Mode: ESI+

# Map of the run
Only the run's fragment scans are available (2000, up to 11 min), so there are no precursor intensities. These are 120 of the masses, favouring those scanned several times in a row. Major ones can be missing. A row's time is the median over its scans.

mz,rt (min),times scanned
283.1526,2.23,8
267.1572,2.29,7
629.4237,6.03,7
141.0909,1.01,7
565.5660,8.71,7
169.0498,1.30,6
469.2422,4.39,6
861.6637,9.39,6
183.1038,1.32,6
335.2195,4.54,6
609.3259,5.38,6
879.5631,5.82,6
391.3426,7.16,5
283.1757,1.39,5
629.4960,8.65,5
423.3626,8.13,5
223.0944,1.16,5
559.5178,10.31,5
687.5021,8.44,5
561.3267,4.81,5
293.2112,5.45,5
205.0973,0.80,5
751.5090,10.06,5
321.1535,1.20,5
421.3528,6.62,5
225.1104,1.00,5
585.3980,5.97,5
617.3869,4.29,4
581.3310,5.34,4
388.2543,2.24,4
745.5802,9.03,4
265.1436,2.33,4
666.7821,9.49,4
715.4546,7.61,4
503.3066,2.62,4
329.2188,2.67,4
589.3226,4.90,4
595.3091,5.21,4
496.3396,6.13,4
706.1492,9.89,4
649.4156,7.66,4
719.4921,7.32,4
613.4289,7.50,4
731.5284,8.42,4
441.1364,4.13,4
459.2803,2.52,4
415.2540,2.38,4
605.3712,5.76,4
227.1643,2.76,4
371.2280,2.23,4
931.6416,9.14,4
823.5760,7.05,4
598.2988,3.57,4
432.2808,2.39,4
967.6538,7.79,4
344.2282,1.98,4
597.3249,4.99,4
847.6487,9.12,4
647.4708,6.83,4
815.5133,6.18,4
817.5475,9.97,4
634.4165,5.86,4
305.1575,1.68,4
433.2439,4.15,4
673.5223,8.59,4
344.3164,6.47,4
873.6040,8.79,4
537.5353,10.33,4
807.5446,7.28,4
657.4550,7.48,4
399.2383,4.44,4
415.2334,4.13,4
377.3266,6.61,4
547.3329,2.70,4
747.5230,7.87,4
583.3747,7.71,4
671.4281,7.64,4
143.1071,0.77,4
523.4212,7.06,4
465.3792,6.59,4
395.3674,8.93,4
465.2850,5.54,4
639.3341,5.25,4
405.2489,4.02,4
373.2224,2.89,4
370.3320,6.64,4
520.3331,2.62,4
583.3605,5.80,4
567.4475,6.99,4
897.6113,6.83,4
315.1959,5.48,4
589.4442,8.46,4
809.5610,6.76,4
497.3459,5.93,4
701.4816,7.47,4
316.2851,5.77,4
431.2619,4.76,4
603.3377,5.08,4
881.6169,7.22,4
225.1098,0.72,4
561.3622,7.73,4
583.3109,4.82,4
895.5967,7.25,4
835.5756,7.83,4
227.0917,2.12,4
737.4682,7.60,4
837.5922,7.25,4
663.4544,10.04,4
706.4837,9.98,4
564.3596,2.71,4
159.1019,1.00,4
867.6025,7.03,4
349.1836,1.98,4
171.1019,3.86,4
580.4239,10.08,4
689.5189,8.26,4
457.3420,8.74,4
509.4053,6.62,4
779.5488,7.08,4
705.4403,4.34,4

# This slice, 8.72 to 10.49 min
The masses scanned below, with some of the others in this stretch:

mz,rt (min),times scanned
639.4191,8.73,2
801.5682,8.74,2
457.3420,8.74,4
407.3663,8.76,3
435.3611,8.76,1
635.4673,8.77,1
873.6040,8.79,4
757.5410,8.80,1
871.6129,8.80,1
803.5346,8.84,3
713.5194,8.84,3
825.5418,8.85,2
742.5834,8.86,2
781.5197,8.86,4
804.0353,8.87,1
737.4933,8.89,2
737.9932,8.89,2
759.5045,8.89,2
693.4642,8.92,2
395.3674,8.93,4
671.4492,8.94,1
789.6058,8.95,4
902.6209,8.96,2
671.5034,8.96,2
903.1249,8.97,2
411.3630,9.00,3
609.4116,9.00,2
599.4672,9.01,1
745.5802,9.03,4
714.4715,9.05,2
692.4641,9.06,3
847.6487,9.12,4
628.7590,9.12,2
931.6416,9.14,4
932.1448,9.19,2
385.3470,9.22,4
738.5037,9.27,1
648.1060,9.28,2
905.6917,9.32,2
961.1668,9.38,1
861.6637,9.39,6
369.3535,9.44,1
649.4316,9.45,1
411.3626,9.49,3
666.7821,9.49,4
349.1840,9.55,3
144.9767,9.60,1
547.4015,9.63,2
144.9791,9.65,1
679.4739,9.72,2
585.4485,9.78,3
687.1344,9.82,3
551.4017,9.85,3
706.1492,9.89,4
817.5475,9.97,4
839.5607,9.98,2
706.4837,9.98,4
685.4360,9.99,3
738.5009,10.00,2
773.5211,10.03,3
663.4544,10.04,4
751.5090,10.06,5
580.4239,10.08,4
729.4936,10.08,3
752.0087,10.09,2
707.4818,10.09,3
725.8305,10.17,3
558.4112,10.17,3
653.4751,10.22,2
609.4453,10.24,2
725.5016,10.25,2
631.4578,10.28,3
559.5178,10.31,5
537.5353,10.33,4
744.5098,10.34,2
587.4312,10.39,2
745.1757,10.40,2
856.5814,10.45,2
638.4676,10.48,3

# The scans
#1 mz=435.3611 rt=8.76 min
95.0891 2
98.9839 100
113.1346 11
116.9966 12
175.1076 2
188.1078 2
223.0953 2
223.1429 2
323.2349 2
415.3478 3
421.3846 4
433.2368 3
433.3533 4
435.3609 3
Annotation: Tentatively Tris(2-ethylhexyl)phosphate, CCCCC(CC)COP(=O)(OCC(CC)CCCC)OCC(CC)CCCC (C24H51O4P, [M+H]+). (p = 0.65). Class: Organic phosphoric acids and derivatives.
Chance of each structure for C24H51O4P [M+H]+:
- Tris(2-ethylhexyl)phosphate, CCCCC(CC)COP(=O)(OCC(CC)CCCC)OCC(CC)CCCC, p=65%
- dodecyl dihexyl phosphate, CCCCCCCCCCCCOP(=O)(OCCCCCC)OCCCCCC, p=5%
- other, p=30%
Fragment ions:
- m/z 98.9839 H4O4P+
- m/z 435.3609 precursor

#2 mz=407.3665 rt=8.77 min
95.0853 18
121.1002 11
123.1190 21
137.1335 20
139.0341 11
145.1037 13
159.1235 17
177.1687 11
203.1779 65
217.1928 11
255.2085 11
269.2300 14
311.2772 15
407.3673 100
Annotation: The ion is C30H47+. A better scan would help confirm this.

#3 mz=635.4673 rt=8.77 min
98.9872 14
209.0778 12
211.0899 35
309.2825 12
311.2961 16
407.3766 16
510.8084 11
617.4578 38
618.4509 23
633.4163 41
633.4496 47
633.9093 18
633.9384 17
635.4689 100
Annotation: Tentative composition C41H63O5+. A better scan would help confirm this.

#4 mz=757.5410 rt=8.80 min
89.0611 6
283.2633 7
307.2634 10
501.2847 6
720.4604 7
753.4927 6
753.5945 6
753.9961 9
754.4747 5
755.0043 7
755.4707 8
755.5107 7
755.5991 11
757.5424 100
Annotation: Tentative composition C40H78NaO11+. Another ion of the same compound would help confirm this.

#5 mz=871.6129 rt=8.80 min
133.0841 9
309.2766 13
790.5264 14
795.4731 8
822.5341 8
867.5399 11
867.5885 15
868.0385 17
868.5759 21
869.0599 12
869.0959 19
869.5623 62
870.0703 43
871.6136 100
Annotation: Tentative composition C46H88NaO13+. Another ion of the same compound would help confirm this. Much of the strong signal is not assigned to this ion.

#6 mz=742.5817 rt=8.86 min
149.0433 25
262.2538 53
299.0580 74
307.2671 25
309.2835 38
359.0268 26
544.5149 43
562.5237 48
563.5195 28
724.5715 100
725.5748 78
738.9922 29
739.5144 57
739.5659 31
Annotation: Ion C42H80NO9+, likely [M+H]+ of C42H79NO9; structure open.

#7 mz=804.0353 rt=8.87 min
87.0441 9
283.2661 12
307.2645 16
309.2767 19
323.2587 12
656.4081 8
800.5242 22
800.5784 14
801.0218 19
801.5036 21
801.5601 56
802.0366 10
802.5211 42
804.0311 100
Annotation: Small ions: 87.0441 C4H7O2+. No confident formula. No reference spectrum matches.

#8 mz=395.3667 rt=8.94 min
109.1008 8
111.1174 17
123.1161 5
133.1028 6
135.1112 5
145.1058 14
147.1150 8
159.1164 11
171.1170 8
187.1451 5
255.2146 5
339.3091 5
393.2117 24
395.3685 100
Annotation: Tentative composition C29H47+. A better scan would help confirm this.

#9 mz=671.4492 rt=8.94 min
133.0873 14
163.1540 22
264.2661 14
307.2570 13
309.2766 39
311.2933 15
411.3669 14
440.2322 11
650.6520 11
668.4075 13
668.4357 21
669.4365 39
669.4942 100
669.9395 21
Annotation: Tentative composition C38H64NaO8+.

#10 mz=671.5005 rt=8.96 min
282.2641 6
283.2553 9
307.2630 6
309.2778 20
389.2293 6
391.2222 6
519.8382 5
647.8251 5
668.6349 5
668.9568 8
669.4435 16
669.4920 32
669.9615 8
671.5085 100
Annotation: No confident formula. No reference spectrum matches.

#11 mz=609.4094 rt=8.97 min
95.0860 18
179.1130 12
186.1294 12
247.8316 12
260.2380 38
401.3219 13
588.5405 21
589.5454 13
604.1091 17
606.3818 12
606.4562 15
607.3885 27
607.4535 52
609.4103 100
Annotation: Small ions: 95.0860 C7H11+. No confident formula. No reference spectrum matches.

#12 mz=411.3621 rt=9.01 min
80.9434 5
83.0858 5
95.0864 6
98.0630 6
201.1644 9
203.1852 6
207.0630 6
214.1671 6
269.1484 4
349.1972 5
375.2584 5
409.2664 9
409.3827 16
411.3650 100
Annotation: Small ions: 83.0858 C6H11+. No confident formula. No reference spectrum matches.

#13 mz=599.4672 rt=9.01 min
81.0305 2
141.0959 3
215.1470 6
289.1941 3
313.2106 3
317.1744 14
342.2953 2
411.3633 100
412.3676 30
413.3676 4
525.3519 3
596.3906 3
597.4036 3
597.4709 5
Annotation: The ion is C38H63O5+. A better scan would help confirm this. (p = 0.92).
Fragment ions:
- m/z 317.1744 C19H25O4+
- m/z 411.3633 C29H47O+

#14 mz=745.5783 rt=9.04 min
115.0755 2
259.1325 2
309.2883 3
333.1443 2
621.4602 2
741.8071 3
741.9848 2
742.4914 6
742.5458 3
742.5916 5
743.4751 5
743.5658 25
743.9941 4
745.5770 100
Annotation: Small ions: 115.0755 C6H11O2+. No confident formula. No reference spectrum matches.

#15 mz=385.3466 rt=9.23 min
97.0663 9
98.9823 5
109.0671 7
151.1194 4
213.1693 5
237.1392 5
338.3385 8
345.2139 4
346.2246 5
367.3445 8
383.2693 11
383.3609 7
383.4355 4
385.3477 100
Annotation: Tentative composition C27H45O+.

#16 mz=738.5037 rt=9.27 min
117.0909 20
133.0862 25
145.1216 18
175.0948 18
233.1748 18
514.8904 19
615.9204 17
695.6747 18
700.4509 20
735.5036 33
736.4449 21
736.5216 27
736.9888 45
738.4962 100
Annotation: Tentative composition C39H74NNaO8P+. The call may need more than this one scan.

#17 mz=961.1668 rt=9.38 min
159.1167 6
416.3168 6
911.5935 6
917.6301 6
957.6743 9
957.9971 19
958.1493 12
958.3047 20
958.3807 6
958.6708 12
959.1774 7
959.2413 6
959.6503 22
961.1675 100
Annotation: Small ions: 159.1167 C12H15+. No confident formula. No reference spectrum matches.

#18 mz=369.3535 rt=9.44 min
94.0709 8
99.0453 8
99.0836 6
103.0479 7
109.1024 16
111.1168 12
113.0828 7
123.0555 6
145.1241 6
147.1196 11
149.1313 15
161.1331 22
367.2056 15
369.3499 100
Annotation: Tentative composition C27H45+. A better scan would help confirm this.

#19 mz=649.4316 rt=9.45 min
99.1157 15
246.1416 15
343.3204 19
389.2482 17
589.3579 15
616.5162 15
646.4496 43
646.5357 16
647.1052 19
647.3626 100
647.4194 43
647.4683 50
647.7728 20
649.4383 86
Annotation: No confident formula. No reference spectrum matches.

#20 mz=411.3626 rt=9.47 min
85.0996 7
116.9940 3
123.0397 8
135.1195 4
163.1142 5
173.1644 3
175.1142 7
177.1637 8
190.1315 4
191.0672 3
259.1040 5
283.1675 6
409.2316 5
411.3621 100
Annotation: Tentative composition C29H47O+. A better scan would help confirm this.

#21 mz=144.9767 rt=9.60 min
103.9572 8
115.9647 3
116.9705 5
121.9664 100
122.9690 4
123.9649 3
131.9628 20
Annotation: Likely inorganic or metal-containing ion. (p = 0.80)

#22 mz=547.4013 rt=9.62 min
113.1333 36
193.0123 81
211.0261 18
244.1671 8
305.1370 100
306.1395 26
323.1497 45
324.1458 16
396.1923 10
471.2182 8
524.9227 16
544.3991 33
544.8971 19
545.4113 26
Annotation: Tentative composition C33H55O6+.

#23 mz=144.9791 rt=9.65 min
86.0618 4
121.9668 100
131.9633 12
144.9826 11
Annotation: Likely inorganic or metal-containing ion. A better scan would help confirm this. (p = 0.78)

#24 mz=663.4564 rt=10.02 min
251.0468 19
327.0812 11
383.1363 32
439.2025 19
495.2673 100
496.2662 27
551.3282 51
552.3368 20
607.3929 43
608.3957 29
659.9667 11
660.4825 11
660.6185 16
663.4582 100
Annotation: Losses from the precursor: C4H8 to 607.3929. No confident formula. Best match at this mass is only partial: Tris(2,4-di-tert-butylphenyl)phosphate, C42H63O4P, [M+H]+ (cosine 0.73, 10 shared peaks).

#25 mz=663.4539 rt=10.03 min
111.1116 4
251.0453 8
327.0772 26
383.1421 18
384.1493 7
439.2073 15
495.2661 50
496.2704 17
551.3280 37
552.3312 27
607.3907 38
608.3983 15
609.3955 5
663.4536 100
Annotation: Likely Tris(2,4-di-tert-butylphenyl)phosphate, CC(C)(C)c1ccc(OP(=O)(Oc2ccc(C(C)(C)C)cc2C(C)(C)C)Oc2ccc(C(C)(C)C)cc2C(C)(C)C)c(C(C)(C)C)c1 (C42H63O4P, [M+H]+). (p = 0.80). Class: Organic phosphoric acids and derivatives.
Chance of each structure for C42H63O4P [M+H]+:
- Tris(2,4-di-tert-butylphenyl)phosphate, CC(C)(C)c1ccc(OP(=O)(Oc2ccc(C(C)(C)C)cc2C(C)(C)C)Oc2ccc(C(C)(C)C)cc2C(C)(C)C)c(C(C)(C)C)c1, p=80%
- other, p=20%
Fragment ions:
- m/z 327.0772 C18H16O4P+
- m/z 383.1421 C22H24O4P+
- m/z 384.1493 C22H25O4P+•
- m/z 495.2661 C30H40O4P+
- m/z 551.3280 C34H48O4P+
- m/z 607.3907 C38H56O4P+
- m/z 608.3983 C38H57O4P+•
- m/z 663.4536 precursor

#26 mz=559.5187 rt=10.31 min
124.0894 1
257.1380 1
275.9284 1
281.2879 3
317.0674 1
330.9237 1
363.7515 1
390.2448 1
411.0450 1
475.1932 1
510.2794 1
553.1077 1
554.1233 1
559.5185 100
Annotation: Tentative composition C34H68N2NaO2+. Another ion of the same compound would help confirm this.

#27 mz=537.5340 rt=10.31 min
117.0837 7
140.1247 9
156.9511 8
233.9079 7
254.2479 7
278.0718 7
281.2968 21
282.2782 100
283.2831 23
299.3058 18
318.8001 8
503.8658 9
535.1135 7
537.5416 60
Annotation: Ranked ion formulas (unconfirmed): C34H69N2O2+ 0.40. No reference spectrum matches.

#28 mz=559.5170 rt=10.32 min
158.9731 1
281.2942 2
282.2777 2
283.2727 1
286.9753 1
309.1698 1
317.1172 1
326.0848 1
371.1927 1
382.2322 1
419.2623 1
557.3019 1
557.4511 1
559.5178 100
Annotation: Tentative composition C34H68N2NaO2+. Another ion of the same compound would help confirm this.

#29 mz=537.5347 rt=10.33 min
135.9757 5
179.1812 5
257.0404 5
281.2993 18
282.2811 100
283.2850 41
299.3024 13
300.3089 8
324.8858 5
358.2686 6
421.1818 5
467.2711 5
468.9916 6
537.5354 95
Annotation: The ion is C34H69N2O2+. A better scan would help confirm this.

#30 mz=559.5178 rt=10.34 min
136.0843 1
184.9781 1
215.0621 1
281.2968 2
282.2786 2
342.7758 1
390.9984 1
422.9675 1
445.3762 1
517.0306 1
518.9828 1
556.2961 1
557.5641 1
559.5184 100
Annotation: Tentative composition C34H68N2NaO2+. Another ion of the same compound would help confirm this.

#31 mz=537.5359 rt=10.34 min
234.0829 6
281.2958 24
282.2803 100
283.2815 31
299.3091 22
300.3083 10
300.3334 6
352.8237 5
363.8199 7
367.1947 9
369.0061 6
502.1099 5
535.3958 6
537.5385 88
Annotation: Tentative composition C34H69N2O2+. A better scan would help confirm this. (p = 0.87).
Chance of each structure for C34H68N2O2 [M+H]+:
- N-[2-(hexadecanoylamino)ethyl]hexadecanamide, CCCCCCCCCCCCCCCC(=O)NCCNC(=O)CCCCCCCCCCCCCCC, p=22%
- 2-hexyl-N-[2-(2-hexyldecanoylamino)ethyl]decanamide, CCCCCCCCC(CCCCCC)C(=O)NCCNC(=O)C(CCCCCC)CCCCCCCC, p=5%
- other, p=73%
Fragment ions:
- m/z 281.2958 C18H37N2+
- m/z 282.2803 C18H36NO+
- m/z 537.5385 precursor

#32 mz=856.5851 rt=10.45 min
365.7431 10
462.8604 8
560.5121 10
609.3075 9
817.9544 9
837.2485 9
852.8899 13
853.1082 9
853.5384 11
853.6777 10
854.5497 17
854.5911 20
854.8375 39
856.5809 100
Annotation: Tentative composition C50H83NO8P+.

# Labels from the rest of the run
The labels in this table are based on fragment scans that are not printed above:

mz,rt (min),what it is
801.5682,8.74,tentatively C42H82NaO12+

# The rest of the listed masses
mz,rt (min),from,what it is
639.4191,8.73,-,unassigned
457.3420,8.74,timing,"probably [M+Na]+ of the molecule that gives 435.3611 (tentatively Tris(2-ethylhexyl)phosphate), usually a lab contaminant"
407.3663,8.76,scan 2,probably C30H47+
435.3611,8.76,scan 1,"tentatively Tris(2-ethylhexyl)phosphate, C24H51O4P [M+H]+, usually a lab contaminant"
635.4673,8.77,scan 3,tentatively C41H63O5+
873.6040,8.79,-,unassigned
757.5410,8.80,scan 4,tentatively C40H78NaO11+
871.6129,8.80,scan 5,tentatively C46H88NaO13+ (the spectrum may be mixed)
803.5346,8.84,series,"likely an ethoxylated polymer, in a series with steps of C2H4O"
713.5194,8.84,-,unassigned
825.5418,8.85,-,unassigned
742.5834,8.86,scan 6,probably C42H79NO9 [M+H]+
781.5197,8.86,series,"likely an ethoxylated polymer, in a series with steps of C2H4O"
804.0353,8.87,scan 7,unassigned
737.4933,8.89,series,"likely an ethoxylated polymer, in a series with steps of C2H4O"
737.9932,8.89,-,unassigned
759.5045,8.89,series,"likely an ethoxylated polymer, in a series with steps of C2H4O"
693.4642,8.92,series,"likely an ethoxylated polymer, in a series with steps of C2H4O"
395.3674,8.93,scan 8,tentatively C29H47+
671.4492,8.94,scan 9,"tentatively C38H64NaO8+, in a PEG-type series, so probably a contaminant"
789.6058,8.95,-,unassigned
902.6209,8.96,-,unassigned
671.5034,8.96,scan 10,unassigned
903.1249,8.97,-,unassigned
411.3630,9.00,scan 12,unassigned
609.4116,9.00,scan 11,unassigned
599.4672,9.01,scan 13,probably C38H63O5+
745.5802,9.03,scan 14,unassigned
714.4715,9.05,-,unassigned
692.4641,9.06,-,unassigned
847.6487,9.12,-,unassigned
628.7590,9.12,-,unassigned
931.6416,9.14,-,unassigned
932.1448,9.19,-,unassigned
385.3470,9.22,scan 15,tentatively C27H45O+
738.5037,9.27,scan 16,tentatively C39H74NNaO8P+
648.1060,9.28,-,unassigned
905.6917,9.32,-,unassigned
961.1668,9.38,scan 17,unassigned
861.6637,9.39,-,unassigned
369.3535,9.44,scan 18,tentatively C27H45+
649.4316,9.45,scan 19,unassigned
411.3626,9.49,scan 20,tentatively C29H47O+
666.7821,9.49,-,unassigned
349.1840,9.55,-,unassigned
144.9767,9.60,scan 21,probably an inorganic or metal-containing ion
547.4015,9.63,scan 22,tentatively C33H55O6+
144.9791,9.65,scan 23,probably an inorganic or metal-containing ion
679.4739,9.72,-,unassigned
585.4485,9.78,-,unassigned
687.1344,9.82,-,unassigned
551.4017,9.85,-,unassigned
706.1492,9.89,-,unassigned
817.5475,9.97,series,"likely an ethoxylated polymer, in a series with steps of C2H4O"
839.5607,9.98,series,"likely an ethoxylated polymer, in a series with steps of C2H4O"
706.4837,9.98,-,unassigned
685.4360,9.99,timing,"probably [M+Na]+ of the molecule that gives 663.4544 (likely Tris(2,4-di-tert-butylphenyl)phosphate), usually a lab contaminant"
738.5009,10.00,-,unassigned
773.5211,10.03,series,"likely an ethoxylated polymer, in a series with steps of C2H4O"
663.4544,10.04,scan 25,"likely Tris(2,4-di-tert-butylphenyl)phosphate, C42H63O4P [M+H]+, usually a lab contaminant"
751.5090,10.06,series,"likely an ethoxylated polymer, in a series with steps of C2H4O"
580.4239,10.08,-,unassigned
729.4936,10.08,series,"likely an ethoxylated polymer, in a series with steps of C2H4O"
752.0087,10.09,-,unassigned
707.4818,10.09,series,"likely an ethoxylated polymer, in a series with steps of C2H4O"
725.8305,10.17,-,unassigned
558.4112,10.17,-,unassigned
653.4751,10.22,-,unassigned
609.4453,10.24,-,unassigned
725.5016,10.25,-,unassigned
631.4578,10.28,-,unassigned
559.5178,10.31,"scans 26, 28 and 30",tentatively C34H68N2NaO2+
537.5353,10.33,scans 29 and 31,probably C34H69N2O2+
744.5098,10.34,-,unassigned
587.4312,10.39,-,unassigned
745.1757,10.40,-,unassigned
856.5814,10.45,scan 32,tentatively C50H83NO8P+
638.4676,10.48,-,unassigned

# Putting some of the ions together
- At 8.76 min, 2 masses probably come from one molecule, tentatively Tris(2-ethylhexyl)phosphate (C24H51O4P), usually a lab contaminant: 435.3611 [M+H]+ and 457.3420 [M+Na]+.
- At 10.04 min, 2 masses probably come from one molecule, likely Tris(2,4-di-tert-butylphenyl)phosphate (C42H63O4P), usually a lab contaminant: 663.4544 [M+H]+ and 685.4360 [M+Na]+.